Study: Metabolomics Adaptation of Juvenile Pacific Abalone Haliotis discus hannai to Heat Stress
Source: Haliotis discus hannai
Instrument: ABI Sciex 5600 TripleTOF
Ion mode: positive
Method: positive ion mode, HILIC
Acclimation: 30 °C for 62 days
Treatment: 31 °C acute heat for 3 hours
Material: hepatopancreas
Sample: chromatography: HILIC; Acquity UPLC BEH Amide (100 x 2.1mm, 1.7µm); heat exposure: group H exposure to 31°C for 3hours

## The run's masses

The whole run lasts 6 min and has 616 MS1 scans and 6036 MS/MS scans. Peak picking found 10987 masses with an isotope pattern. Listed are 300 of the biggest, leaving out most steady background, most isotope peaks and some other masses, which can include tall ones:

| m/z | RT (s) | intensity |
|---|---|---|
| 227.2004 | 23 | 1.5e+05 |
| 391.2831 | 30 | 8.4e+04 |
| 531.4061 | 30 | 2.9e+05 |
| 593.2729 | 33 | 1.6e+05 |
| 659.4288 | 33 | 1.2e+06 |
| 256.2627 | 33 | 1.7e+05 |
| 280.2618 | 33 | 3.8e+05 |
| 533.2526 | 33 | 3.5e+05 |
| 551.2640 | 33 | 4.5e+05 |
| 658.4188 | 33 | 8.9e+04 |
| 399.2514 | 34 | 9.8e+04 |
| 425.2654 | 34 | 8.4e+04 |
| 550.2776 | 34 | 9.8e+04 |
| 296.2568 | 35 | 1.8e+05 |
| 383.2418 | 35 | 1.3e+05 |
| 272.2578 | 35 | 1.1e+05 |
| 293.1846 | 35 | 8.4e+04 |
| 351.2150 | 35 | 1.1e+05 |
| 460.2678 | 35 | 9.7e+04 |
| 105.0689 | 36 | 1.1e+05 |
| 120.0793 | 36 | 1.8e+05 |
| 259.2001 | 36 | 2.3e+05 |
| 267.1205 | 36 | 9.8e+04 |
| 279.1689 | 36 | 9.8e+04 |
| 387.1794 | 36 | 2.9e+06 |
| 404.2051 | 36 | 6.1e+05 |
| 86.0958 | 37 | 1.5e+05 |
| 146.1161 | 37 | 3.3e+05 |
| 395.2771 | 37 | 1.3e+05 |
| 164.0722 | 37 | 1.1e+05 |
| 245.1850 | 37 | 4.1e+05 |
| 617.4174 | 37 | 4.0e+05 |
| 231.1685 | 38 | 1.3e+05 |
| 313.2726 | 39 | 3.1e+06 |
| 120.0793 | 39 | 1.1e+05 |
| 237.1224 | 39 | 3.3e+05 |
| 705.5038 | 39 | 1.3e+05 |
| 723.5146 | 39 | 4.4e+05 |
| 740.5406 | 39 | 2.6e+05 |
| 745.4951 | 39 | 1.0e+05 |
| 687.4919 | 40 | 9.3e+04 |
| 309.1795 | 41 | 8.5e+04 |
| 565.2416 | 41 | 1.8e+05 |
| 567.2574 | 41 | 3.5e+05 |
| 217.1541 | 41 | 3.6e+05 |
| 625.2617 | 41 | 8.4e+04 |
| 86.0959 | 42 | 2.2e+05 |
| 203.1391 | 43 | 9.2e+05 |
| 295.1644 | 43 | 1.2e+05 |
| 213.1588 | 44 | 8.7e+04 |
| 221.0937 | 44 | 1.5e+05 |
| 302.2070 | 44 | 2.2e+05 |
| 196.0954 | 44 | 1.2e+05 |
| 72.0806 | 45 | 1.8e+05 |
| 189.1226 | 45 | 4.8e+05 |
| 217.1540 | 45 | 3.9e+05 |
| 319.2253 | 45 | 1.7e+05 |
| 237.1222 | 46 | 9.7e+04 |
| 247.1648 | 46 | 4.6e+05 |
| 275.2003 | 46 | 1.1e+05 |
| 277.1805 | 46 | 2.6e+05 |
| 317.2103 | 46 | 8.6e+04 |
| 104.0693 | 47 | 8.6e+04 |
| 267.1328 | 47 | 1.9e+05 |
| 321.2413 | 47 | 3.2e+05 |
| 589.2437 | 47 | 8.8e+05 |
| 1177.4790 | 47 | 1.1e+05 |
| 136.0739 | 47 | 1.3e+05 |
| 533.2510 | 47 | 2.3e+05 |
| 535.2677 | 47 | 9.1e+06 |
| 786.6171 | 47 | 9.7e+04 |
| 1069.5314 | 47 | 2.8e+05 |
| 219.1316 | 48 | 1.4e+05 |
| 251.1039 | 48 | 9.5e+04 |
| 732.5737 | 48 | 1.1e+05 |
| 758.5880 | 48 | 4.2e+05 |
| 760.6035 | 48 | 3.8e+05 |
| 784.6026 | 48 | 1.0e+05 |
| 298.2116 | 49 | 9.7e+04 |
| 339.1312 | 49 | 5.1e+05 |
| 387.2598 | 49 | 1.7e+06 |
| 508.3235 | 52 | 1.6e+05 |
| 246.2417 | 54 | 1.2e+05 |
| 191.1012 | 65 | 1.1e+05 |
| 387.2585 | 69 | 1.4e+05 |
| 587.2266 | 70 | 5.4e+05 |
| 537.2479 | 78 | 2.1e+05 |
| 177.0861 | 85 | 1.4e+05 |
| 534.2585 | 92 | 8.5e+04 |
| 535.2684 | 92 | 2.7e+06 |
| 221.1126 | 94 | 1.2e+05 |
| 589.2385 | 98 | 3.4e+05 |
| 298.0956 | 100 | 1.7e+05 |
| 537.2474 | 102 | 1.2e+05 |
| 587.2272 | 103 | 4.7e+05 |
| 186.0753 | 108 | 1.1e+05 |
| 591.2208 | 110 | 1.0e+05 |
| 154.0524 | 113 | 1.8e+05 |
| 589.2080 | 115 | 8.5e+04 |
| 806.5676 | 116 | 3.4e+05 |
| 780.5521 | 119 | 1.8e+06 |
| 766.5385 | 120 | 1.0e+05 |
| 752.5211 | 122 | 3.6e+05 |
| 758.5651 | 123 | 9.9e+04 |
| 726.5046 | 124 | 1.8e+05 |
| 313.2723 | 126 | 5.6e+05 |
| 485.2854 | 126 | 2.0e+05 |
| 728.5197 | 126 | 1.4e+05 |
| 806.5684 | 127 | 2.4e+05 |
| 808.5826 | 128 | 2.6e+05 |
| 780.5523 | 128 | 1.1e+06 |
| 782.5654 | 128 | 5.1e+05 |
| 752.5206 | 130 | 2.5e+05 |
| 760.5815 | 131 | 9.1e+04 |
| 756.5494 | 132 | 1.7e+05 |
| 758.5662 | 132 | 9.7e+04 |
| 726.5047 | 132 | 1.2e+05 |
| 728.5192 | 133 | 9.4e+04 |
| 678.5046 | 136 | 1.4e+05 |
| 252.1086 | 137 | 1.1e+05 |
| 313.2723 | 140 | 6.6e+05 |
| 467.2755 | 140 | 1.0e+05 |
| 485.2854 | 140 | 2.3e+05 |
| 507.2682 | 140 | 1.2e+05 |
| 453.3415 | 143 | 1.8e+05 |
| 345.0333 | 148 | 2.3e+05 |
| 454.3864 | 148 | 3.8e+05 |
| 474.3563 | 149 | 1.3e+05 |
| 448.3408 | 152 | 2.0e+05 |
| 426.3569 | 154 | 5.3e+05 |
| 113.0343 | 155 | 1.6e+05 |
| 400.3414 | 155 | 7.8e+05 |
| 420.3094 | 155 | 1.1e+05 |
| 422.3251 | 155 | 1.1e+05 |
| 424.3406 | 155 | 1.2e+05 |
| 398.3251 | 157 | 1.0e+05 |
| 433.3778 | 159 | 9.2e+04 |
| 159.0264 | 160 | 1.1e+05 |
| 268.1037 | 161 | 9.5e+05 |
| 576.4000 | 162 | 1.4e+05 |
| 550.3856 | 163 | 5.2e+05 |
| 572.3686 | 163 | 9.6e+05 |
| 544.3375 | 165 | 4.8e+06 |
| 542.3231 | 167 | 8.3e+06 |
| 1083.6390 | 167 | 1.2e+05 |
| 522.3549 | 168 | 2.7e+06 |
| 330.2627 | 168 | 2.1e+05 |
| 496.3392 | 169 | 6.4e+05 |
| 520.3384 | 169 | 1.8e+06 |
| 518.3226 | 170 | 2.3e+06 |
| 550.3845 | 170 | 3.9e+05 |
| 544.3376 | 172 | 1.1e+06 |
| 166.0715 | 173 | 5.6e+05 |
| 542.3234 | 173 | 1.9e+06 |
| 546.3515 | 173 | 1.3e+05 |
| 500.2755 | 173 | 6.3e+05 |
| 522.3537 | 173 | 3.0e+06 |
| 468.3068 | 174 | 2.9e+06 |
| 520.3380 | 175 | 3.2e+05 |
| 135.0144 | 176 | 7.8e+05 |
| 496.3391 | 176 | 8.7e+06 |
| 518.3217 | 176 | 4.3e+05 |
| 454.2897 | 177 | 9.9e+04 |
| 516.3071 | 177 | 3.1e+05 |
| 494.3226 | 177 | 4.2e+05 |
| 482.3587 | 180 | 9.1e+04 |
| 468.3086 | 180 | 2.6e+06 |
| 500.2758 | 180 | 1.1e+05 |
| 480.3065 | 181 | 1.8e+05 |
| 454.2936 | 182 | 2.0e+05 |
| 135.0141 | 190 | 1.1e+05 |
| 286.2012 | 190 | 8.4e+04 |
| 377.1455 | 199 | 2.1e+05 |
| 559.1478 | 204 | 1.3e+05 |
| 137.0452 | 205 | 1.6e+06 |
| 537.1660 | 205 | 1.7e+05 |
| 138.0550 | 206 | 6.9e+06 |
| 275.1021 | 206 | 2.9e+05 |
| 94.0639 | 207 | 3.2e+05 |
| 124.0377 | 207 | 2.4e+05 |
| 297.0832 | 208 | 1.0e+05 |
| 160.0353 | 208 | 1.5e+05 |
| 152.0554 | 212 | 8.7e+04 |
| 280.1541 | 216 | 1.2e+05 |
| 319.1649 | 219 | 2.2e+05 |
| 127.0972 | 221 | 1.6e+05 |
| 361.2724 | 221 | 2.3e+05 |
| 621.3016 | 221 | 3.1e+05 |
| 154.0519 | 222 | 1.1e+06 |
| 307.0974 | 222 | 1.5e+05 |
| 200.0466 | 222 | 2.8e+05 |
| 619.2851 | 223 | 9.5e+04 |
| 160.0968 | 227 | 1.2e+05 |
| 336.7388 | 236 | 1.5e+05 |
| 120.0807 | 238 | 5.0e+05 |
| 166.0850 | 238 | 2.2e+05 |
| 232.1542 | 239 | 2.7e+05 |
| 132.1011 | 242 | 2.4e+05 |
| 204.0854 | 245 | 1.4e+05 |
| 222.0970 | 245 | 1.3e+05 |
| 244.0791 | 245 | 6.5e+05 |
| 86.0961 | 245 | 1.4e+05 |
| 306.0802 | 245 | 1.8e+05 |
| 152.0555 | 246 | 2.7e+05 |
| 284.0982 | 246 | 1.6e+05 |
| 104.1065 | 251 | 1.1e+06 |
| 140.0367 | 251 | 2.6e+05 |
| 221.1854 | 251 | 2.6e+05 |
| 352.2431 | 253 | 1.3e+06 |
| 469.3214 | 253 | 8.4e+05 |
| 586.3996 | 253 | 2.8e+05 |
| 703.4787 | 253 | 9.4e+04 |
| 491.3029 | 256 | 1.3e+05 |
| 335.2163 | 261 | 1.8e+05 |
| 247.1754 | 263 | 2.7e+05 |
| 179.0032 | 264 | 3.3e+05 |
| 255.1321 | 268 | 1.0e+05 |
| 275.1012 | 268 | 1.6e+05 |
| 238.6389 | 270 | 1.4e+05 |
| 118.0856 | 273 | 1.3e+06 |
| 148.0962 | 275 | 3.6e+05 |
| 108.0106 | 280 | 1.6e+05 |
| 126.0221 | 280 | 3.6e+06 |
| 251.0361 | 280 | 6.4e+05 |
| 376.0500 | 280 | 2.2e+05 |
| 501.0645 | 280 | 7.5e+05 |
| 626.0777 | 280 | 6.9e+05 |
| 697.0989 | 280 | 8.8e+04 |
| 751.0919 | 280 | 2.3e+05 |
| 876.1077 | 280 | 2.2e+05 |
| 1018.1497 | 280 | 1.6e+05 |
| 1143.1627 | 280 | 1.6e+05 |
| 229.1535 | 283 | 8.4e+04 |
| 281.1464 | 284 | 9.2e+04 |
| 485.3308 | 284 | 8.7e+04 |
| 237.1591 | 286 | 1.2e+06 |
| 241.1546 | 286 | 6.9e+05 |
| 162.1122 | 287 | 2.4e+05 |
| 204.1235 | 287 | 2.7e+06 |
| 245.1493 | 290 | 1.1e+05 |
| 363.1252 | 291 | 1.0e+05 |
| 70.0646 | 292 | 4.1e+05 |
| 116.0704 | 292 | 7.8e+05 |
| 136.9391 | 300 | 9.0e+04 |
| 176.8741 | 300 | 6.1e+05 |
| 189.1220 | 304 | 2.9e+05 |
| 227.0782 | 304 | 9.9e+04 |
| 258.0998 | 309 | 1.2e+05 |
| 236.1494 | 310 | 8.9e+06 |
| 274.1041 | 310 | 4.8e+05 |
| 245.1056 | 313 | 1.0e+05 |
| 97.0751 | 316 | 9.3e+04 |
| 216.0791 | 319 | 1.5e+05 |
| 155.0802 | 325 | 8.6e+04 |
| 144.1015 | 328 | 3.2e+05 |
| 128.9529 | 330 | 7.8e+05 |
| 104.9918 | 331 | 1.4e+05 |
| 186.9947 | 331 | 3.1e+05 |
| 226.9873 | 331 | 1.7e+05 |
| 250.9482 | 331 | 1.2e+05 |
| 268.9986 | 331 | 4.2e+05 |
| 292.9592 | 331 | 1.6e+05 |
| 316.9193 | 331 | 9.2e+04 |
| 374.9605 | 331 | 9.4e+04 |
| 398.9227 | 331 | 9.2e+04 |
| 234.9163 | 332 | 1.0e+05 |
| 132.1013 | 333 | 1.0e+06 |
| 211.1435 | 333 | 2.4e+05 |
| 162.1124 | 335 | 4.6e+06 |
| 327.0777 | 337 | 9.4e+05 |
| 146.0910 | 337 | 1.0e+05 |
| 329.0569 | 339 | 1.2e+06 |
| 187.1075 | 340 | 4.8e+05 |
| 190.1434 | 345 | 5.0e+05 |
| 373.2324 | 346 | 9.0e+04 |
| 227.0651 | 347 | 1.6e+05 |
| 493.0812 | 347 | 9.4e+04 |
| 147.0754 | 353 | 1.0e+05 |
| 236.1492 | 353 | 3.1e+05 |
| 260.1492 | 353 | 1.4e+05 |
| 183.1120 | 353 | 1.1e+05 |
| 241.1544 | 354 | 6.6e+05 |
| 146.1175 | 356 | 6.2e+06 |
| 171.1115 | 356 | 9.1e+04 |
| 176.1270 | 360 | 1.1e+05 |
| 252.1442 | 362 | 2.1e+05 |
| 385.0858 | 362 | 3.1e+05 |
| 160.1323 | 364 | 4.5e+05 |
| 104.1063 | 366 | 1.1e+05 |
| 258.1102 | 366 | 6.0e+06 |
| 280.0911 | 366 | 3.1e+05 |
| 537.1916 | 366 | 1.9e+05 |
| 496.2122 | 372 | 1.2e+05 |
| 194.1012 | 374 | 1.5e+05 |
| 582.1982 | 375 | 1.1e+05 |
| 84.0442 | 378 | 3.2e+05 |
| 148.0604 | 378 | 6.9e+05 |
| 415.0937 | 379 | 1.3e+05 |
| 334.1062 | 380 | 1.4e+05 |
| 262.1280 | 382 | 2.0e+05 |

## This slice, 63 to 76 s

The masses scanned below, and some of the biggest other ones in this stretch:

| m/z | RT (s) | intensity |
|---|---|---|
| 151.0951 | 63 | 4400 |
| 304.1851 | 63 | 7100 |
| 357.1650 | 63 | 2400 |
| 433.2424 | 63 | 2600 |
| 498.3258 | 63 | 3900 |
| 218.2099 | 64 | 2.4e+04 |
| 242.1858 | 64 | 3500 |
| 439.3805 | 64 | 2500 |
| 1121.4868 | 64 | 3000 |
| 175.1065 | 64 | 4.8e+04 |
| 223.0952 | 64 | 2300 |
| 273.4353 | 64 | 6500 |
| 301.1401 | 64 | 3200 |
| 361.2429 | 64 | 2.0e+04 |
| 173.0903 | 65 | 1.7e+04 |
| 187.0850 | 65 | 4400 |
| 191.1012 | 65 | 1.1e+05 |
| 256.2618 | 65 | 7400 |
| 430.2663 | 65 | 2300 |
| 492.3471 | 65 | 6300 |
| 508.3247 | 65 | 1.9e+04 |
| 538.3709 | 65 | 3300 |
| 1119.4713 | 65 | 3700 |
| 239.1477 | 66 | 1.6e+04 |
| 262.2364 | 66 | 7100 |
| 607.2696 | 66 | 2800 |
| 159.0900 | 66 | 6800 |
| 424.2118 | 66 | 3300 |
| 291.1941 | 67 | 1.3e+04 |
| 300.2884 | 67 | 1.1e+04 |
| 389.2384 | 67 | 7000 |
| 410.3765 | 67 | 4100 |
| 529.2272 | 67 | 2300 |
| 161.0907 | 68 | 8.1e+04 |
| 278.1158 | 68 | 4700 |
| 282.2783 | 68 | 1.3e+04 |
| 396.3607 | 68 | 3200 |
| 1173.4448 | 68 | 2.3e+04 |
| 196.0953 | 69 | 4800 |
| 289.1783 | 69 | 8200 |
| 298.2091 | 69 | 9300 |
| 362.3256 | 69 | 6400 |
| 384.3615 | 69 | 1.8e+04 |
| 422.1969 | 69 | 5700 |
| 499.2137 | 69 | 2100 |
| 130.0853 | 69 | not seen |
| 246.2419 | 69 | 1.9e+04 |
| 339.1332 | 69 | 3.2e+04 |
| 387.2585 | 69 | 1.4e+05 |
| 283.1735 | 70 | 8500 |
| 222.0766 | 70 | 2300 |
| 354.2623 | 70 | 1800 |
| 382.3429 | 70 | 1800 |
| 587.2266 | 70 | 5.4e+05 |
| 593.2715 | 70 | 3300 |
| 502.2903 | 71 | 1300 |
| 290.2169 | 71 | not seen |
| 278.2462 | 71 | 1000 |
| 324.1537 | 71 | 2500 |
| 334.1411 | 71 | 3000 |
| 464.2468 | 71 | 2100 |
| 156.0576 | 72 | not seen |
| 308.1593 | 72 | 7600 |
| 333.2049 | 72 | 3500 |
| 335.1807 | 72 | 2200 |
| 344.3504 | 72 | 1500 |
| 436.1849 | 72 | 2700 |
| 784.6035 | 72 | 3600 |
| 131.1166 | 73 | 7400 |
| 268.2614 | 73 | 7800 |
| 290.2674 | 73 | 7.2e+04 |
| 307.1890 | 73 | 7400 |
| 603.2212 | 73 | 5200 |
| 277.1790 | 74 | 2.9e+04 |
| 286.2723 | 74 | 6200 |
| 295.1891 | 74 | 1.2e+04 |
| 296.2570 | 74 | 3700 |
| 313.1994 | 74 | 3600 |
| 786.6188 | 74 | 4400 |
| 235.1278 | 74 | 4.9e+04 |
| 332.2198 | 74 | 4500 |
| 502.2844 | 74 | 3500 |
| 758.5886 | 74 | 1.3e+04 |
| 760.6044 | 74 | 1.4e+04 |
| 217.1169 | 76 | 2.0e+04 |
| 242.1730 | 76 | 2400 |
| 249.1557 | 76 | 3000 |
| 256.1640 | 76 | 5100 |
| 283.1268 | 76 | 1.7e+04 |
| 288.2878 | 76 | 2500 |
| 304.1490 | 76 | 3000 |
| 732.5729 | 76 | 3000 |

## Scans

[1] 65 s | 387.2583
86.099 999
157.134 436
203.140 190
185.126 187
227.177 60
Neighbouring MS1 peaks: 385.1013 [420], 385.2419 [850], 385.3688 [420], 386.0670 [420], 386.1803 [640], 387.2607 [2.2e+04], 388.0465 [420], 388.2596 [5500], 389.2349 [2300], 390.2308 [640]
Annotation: Ion C18H35N4O5+, likely [M+H]+ of C18H34N4O5; structure open. Likely class: Polypeptides.
Peak formulas, by exact mass:
86.099: C5H12N+
157.134: C8H17N2O+
203.140: C9H19N2O3+
227.177: C12H23N2O2+
Possible structures for C18H34N4O5 [M+H]+ (probability):
5% CCC(C)C(N)C(=O)NC(C)C(=O)NC(C)C(=O)NC(C(=O)O)C(C)CC
4% CC(C)CC(N)C(=O)NC(C)C(=O)NC(C)C(=O)NC(CC(C)C)C(=O)O (in silico)
4% CC(C)CC(NC(=O)C(C)NC(=O)C(CC(C)C)NC(=O)C(C)N)C(=O)O
87% other

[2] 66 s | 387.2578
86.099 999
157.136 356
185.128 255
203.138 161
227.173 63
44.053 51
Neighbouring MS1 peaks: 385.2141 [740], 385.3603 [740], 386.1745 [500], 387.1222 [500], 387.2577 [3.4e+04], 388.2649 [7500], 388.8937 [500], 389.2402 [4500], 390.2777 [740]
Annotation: Ion C18H35N4O5+, likely [M+H]+ of C18H34N4O5; structure open.
Peak formulas, by exact mass:
86.099: C5H12N+
157.136: C8H17N2O+
Possible structures for C18H34N4O5 [M+H]+ (probability):
5% CCC(C)C(N)C(=O)NC(C)C(=O)NC(C)C(=O)NC(C(=O)O)C(C)CC
4% CC(C)CC(N)C(=O)NC(C)C(=O)NC(C)C(=O)NC(CC(C)C)C(=O)O (in silico)
4% CC(C)CC(NC(=O)C(C)NC(=O)C(CC(C)C)NC(=O)C(C)N)C(=O)O
87% other

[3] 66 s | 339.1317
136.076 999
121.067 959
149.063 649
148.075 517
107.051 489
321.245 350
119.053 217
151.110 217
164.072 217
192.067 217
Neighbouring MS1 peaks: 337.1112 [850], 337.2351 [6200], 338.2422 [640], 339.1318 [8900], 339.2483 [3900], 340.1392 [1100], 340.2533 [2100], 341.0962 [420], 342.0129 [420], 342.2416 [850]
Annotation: Ion C19H19N2O4+, likely [M+H]+ of C19H18N2O4; structure open.
Peak formulas, by exact mass:
107.051: C7H7O+
121.067: C8H9O+
136.076: C8H10NO+
164.072: C9H10NO2+
192.067: C10H10NO3+
Possible structures for C19H18N2O4 [M+H]+ (probability):
35% O=C1NC(CO)C(c2ccc(O)cc2)OC1c1c[nH]c2ccccc12
65% other

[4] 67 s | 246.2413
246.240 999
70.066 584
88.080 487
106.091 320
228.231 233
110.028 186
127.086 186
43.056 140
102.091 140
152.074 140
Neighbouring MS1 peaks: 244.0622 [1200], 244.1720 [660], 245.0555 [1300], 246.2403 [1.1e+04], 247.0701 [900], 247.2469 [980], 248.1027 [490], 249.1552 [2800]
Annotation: Small ions: 43.056 C3H7+.

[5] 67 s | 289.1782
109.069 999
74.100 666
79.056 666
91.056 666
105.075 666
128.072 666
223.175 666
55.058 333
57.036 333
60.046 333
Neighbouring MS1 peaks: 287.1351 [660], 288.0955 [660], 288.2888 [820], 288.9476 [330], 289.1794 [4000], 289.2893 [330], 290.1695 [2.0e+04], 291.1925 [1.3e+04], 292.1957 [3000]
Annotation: Tentative composition C18H25O3+. This spectrum alone may not be enough to confirm it. Some main peaks are unassigned, so the spectrum may be mixed.

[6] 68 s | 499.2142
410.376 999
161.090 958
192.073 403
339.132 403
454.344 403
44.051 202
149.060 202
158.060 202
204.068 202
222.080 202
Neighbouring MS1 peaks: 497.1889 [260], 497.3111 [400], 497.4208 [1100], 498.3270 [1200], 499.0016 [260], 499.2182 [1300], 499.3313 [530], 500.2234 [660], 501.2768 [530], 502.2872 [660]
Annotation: Small ions: 44.051 C2H6N+.

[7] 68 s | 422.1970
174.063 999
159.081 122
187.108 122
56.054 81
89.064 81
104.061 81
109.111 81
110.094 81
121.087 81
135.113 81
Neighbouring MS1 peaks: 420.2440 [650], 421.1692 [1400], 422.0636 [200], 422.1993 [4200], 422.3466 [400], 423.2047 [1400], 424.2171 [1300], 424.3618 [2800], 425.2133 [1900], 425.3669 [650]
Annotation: Small ions: 135.113 C5H15N2O2+, 121.087 C5H13O3+.

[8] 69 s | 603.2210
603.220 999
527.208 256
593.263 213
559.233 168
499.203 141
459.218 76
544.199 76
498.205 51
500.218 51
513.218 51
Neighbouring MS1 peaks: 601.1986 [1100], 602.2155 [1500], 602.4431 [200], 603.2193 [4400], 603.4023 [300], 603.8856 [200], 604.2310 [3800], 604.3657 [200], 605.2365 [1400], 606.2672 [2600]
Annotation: Not annotated.

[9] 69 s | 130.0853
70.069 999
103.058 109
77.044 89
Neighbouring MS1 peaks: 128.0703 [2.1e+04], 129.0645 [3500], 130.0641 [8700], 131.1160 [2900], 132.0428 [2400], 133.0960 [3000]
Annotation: Tentative composition C6H12NO2+. May be an in-source fragment. Some main peaks are unassigned, so the spectrum may be mixed.

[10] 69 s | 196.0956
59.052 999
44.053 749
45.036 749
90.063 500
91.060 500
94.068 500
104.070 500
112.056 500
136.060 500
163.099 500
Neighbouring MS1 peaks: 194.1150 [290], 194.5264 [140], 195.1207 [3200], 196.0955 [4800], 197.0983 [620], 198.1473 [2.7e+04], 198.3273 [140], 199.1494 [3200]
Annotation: Small ions: 104.070 C4H10NO2+.

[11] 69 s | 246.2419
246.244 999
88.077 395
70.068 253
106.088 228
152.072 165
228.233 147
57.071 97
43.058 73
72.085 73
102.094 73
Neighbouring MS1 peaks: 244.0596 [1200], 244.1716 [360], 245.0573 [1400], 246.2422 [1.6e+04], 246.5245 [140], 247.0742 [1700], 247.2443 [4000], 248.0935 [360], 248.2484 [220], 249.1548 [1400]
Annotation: Tentative composition C14H32NO2+. This scan alone may not settle the call.

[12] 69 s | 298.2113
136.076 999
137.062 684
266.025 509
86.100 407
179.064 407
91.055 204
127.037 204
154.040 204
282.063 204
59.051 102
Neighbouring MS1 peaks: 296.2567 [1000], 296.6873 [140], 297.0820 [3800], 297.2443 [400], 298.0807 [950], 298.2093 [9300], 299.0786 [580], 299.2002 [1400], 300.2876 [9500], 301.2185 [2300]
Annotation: Small ions: 91.055 C7H7+, 59.051 C3H7O+. Possible markers: 91.055 (benzyl or tropylium).

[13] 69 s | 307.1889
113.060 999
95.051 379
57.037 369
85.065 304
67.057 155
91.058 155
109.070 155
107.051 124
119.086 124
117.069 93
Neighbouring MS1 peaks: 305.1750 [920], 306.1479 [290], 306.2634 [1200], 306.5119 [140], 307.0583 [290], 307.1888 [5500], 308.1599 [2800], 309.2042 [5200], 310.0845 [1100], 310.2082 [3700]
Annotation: Tentative composition C18H27O4+.
Peak formulas, by exact mass:
85.065: C5H9O+
95.051: C6H7O+
107.051: C7H7O+
113.060: C6H9O2+
119.086: C9H11+

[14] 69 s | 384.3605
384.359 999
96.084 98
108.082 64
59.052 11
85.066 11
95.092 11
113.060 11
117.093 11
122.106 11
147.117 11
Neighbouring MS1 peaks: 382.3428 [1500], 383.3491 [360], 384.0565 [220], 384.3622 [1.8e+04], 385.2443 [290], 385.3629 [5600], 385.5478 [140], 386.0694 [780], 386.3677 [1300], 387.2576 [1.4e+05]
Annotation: Small ions: 117.093 C6H13O2+, 108.082 C7H10N+.

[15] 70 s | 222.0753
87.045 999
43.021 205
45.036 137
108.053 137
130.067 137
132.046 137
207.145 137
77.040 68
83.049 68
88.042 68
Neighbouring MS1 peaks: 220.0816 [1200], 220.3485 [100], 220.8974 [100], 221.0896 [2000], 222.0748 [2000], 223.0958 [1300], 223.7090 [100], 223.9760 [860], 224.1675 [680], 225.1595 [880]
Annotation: Tentative composition C11H12NO4+. This spectrum alone may not be enough to confirm it.
Peak formulas, by exact mass:
77.040: C6H5+
83.049: C5H7O+
87.045: C4H7O2+
130.067: C9H8N+ (C2H4O4 lost)
132.046: C8H6NO+ (C3H6O3 lost)

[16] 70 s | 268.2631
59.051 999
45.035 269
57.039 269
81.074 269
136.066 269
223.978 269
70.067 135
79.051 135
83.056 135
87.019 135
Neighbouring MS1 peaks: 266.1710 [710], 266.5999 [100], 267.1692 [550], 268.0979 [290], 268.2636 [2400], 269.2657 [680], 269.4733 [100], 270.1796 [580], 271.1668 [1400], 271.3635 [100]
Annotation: Ion formula C17H34NO+; adduct and structure open. This ion alone may not settle the call. Some main peaks are unassigned, so the spectrum may be mixed.

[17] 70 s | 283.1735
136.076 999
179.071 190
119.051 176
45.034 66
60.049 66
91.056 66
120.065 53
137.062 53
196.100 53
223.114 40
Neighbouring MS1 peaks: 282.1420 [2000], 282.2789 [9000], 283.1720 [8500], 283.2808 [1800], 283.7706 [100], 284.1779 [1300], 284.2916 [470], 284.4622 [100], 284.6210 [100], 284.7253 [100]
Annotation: Small ions: 120.065 C4H10NO3+, 45.034 C2H5O+. Formula candidates: C13H23N4O3+, score 0.09.

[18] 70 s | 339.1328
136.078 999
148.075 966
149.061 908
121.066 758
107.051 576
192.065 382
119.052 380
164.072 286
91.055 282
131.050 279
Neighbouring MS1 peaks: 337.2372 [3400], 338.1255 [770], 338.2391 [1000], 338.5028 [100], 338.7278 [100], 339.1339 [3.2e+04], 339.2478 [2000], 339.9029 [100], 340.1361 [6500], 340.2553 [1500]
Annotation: Tentatively O=C1NC(CO)C(c2ccc(O)cc2)OC1c1c[nH]c2ccccc12 or a related isomer (C19H18N2O4, [M+H]+).
Peak formulas, by exact mass:
91.055: C7H7+
107.051: C7H7O+
121.066: C8H9O+
131.050: C9H7O+
136.078: C8H10NO+
149.061: C9H9O2+
164.072: C9H10NO2+
192.065: C10H10NO3+
Possible structures for C19H18N2O4 [M+H]+ (probability):
35% O=C1NC(CO)C(c2ccc(O)cc2)OC1c1c[nH]c2ccccc12
65% other

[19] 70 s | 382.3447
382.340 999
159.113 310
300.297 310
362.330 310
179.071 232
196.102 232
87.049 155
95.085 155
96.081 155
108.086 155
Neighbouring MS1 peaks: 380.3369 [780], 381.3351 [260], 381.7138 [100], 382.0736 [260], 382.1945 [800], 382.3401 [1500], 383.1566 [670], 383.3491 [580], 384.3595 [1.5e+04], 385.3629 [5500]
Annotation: Unknown.

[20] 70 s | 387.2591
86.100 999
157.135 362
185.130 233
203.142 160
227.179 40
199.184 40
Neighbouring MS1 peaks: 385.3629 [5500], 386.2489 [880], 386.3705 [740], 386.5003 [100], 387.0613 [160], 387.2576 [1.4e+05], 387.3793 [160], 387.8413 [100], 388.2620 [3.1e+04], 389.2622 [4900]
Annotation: Ion C18H35N4O5+, likely [M+H]+ of C18H34N4O5; structure open. Some main peaks are unassigned, so the spectrum may be mixed.

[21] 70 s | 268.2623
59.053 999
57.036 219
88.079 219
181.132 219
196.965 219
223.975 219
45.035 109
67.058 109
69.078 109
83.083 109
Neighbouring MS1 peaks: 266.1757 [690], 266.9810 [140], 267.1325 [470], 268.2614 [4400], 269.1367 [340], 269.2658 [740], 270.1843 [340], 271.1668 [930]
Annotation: Ion formula C17H34NO+; adduct and structure open. This ion alone may not settle the call. Some main peaks are unassigned, so the spectrum may be mixed.

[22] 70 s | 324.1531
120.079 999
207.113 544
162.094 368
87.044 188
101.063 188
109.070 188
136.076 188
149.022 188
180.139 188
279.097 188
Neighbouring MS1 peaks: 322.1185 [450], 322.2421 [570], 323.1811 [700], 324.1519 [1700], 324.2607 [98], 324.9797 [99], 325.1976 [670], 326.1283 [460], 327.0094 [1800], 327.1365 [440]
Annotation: Tentative composition C15H22N3O5+. This spectrum alone may not be enough to confirm it.
Peak formulas, by exact mass:
87.044: C4H7O2+
136.076: C8H10NO+
149.022: C3H5N2O5+
162.094: C10H12NO+
180.139: C11H18NO+
207.113: C11H15N2O2+
279.097: C13H15N2O5+ (C2H7N lost)
Possible structures for C15H21N3O5 [M+H]+ (probability):
33% Gly-Thr-Phe, CC(O)C(NC(=O)CN)C(=O)NC(Cc1ccccc1)C(=O)O
3% Thr-Gly-Phe, CC(O)C(N)C(=O)NCC(=O)NC(Cc1ccccc1)C(=O)O
64% other

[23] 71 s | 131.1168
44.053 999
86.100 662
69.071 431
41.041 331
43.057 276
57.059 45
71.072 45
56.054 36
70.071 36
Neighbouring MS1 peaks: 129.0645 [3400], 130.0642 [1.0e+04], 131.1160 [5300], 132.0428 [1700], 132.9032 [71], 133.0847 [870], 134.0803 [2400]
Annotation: Tentative composition C6H15N2O+. This spectrum alone may not be enough to confirm it. Some main peaks are unassigned, so the spectrum may be mixed.

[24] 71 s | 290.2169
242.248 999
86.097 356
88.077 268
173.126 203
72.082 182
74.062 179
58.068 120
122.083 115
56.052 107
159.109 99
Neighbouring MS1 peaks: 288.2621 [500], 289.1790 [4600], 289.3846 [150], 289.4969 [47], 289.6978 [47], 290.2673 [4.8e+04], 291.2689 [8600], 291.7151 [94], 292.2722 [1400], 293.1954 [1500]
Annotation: Small ions: 88.077 C4H10NO+, 86.097 C5H12N+, 72.082 C4H10N+. Possible markers: 86.097 (leucine or isoleucine immonium).

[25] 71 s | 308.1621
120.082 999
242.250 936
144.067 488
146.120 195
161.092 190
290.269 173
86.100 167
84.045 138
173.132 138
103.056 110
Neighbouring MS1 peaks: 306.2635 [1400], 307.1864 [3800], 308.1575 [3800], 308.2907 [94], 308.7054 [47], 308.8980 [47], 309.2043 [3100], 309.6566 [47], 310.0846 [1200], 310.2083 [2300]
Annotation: Small ions: 161.092 C6H13N2O3+, 146.120 C7H16NO2+, 144.067 C6H10NO3+, 120.082 C8H10N+, 84.045 C4H6NO+. Possible markers: 120.082 (phenylalanine immonium).

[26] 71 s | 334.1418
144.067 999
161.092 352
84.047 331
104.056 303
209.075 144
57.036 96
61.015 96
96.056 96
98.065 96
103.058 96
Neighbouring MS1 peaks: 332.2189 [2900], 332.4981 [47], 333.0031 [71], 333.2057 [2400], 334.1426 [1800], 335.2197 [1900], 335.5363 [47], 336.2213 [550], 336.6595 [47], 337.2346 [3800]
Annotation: Small ions: 161.092 C6H13N2O3+, 144.067 C6H10NO3+.

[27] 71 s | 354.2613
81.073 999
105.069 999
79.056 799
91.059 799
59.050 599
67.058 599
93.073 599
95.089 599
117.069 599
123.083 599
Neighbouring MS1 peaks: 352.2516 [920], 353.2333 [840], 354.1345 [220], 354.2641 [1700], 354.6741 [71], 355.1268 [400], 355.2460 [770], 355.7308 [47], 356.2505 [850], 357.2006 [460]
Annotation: Tentative composition C18H37NNaO4+. This ion alone may not settle the call.

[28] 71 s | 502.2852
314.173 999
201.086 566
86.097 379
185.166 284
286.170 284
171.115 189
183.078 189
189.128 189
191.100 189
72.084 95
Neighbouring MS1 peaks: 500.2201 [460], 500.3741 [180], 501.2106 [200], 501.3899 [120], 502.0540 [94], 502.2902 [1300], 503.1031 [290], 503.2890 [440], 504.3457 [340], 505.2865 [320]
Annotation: Tentative composition C22H40N5O8+. This spectrum alone may not be enough to confirm it.
Peak formulas, by exact mass:
86.097: C5H12N+
171.115: C8H15N2O2+
183.078: C8H11N2O3+
185.166: C10H21N2O+
189.128: C13H17O+
314.173: C14H24N3O5+

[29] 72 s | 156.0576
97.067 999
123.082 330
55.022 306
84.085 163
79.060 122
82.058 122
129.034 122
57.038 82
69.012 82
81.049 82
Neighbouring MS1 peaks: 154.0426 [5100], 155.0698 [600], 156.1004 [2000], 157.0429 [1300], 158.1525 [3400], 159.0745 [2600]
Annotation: Neutral losses: C2H2O3 to 82.058.

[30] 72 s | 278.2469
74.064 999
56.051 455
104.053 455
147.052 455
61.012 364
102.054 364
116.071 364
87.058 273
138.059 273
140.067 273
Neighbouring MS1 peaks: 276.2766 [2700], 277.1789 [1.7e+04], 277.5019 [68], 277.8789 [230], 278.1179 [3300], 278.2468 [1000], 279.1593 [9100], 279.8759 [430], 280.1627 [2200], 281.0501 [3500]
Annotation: Tentative composition C18H32NO+. Some main peaks are unassigned, so the spectrum may be mixed. The spectrum may be mixed.

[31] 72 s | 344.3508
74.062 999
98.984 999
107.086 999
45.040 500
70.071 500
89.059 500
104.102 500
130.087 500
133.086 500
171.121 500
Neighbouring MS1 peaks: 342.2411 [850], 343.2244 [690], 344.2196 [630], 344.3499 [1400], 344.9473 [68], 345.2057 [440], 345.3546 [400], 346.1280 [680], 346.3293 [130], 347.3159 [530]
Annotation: No annotation.

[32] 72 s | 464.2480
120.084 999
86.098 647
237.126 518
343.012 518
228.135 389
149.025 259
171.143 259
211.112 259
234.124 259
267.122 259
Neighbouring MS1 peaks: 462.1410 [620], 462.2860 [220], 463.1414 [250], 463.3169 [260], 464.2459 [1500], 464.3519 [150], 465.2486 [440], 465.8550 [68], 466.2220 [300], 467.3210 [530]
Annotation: Tentative composition C22H34N5O6+. This spectrum alone may not be enough to confirm it.
Peak formulas, by exact mass:
86.098: C5H12N+
149.025: C8H5O3+
228.135: C10H18N3O3+
237.126: C12H17N2O3+
Possible structures for C22H33N5O6 [M+H]+ (probability):
46% NCC(=O)N1CCCC1C(=O)N1CCCC1C(=O)N1CCCC1C(=O)N1CCCC1C(=O)O
54% other

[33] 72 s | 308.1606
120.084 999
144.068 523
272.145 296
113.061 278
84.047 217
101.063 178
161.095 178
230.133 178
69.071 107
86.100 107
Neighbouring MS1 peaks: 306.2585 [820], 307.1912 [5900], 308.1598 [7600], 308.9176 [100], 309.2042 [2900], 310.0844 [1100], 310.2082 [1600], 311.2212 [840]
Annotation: Small ions: 69.071 C5H9+.

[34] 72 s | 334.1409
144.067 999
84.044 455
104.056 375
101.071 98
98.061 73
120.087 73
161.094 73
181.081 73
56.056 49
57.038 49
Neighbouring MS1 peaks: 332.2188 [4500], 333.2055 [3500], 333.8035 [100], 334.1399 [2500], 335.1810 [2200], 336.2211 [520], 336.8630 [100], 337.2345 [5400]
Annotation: Small ions: 144.067 C6H10NO3+, 101.071 C4H9N2O+.

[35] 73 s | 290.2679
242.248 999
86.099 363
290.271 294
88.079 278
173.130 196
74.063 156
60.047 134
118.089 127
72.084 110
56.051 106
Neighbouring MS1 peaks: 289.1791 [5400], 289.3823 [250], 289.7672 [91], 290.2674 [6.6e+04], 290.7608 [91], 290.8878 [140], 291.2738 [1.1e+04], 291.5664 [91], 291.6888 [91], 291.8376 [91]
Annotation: Tentative composition C16H36NO3+.
Peak formulas, by exact mass:
56.051: C3H6N+
86.099: C5H12N+
118.089: C5H12NO2+
242.248: C15H32NO+ (CH4O2 lost)
290.271: C16H36NO3+ (precursor)

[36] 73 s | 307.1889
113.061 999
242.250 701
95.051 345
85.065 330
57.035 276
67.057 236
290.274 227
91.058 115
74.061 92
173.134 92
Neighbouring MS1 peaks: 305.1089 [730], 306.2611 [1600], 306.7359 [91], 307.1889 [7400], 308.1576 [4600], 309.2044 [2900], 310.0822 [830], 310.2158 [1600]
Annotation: Tentative composition C18H27O4+.
Peak formulas, by exact mass:
57.035: C3H5O+
85.065: C5H9O+
95.051: C6H7O+
113.061: C6H9O2+
173.134: C13H17+

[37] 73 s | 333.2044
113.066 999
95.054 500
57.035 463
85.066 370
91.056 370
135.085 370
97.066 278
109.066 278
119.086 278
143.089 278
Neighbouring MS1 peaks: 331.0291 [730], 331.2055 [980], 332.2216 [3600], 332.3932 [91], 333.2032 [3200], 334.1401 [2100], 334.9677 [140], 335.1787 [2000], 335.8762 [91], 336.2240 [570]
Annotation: Tentative composition C20H29O4+. Some main peaks are unassigned, so the spectrum may be mixed.

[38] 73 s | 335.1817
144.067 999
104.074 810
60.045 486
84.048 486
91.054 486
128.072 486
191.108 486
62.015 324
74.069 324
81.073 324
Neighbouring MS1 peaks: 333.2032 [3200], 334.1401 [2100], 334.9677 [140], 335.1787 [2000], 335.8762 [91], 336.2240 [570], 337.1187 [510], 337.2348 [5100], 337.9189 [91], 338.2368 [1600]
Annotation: Small ions: 144.067 C6H10NO3+, 60.045 C2H6NO+.

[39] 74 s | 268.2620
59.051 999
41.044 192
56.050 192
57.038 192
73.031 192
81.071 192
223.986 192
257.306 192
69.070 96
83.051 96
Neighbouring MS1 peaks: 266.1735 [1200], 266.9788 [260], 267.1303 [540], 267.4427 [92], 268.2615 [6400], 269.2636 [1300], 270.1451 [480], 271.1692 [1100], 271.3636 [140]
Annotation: Ion formula C17H34NO+; adduct and structure open. This ion alone may not settle the call.
Peak formulas, by exact mass:
56.050: C3H6N+
59.051: C3H7O+
69.070: C5H9+
81.071: C6H9+
83.051: C5H7O+

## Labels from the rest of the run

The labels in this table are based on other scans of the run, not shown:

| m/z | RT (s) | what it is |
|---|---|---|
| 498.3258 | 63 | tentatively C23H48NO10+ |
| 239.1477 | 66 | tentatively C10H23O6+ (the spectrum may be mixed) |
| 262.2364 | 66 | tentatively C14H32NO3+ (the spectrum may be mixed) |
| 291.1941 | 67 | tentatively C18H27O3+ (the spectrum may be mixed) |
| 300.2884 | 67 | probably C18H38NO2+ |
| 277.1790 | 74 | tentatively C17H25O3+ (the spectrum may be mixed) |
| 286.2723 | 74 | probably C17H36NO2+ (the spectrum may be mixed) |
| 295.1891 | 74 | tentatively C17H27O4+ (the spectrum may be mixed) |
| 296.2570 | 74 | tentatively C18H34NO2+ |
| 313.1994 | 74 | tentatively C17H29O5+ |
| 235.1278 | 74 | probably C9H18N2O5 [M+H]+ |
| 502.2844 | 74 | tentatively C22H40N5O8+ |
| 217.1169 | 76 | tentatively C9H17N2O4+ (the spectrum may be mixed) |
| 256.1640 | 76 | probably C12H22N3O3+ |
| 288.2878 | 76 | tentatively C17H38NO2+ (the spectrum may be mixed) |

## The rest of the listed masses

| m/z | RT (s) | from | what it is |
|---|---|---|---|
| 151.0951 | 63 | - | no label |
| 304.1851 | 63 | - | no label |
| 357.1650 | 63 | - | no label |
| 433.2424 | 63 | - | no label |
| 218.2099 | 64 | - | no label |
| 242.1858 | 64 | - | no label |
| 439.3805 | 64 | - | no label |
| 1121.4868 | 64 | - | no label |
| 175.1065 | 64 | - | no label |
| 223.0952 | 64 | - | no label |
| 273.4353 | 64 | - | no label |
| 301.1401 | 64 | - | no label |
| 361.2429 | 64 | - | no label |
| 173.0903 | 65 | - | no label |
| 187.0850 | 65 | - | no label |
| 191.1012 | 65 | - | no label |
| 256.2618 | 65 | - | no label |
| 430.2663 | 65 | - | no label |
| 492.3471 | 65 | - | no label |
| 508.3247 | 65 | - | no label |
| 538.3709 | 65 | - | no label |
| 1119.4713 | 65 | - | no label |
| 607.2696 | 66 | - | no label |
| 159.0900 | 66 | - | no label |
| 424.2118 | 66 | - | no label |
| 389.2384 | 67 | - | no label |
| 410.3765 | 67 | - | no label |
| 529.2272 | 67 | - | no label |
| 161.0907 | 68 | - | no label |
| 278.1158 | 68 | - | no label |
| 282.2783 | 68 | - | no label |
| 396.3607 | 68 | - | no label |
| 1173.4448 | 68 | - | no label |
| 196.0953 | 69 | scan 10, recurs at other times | no label (perhaps background, or a peak's tail) |
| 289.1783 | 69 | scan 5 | tentatively C18H25O3+ (the spectrum may be mixed) |
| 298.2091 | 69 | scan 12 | no label |
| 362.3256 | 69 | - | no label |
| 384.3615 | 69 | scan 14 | no label |
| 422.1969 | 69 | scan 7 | no label |
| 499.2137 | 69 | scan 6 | no label |
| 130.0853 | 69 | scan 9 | tentatively C6H12NO2+ (the spectrum may be mixed) (not in the survey scan, so doubtful) |
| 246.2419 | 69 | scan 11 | tentatively C14H32NO2+ |
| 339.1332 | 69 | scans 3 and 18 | tentatively O=C1NC(CO)C(c2ccc(O)cc2)OC1c1c[nH]c2ccccc12 or an isomer, C19H18N2O4 [M+H]+ |
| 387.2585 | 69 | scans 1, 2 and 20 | probably C18H34N4O5 [M+H]+ |
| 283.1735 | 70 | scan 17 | no label |
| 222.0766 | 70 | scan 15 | tentatively C11H12NO4+ |
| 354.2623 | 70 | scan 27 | tentatively C18H37NNaO4+ |
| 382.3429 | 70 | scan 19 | no label |
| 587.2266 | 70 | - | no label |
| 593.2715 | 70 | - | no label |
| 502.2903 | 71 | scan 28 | tentatively C22H40N5O8+ |
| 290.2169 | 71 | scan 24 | no label |
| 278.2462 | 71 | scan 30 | tentatively C18H32NO+ (the spectrum may be mixed) |
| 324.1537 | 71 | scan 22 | tentatively C15H22N3O5+ |
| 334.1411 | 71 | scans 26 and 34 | no label |
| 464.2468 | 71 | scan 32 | tentatively C22H34N5O6+ |
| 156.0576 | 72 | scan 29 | no label |
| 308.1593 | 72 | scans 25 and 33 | no label |
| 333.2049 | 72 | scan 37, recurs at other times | tentatively C20H29O4+ (the spectrum may be mixed) (perhaps background, or a peak's tail) |
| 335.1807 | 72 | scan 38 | no label |
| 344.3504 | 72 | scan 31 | no label |
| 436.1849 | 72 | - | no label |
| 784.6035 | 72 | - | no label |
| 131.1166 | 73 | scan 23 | tentatively C6H15N2O+ (the spectrum may be mixed) |
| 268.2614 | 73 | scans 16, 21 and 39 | probably C17H34NO+ (the spectrum may be mixed) |
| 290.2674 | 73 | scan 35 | tentatively C16H36NO3+ |
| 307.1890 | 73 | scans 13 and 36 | tentatively C18H27O4+ |
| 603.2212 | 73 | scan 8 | no label |
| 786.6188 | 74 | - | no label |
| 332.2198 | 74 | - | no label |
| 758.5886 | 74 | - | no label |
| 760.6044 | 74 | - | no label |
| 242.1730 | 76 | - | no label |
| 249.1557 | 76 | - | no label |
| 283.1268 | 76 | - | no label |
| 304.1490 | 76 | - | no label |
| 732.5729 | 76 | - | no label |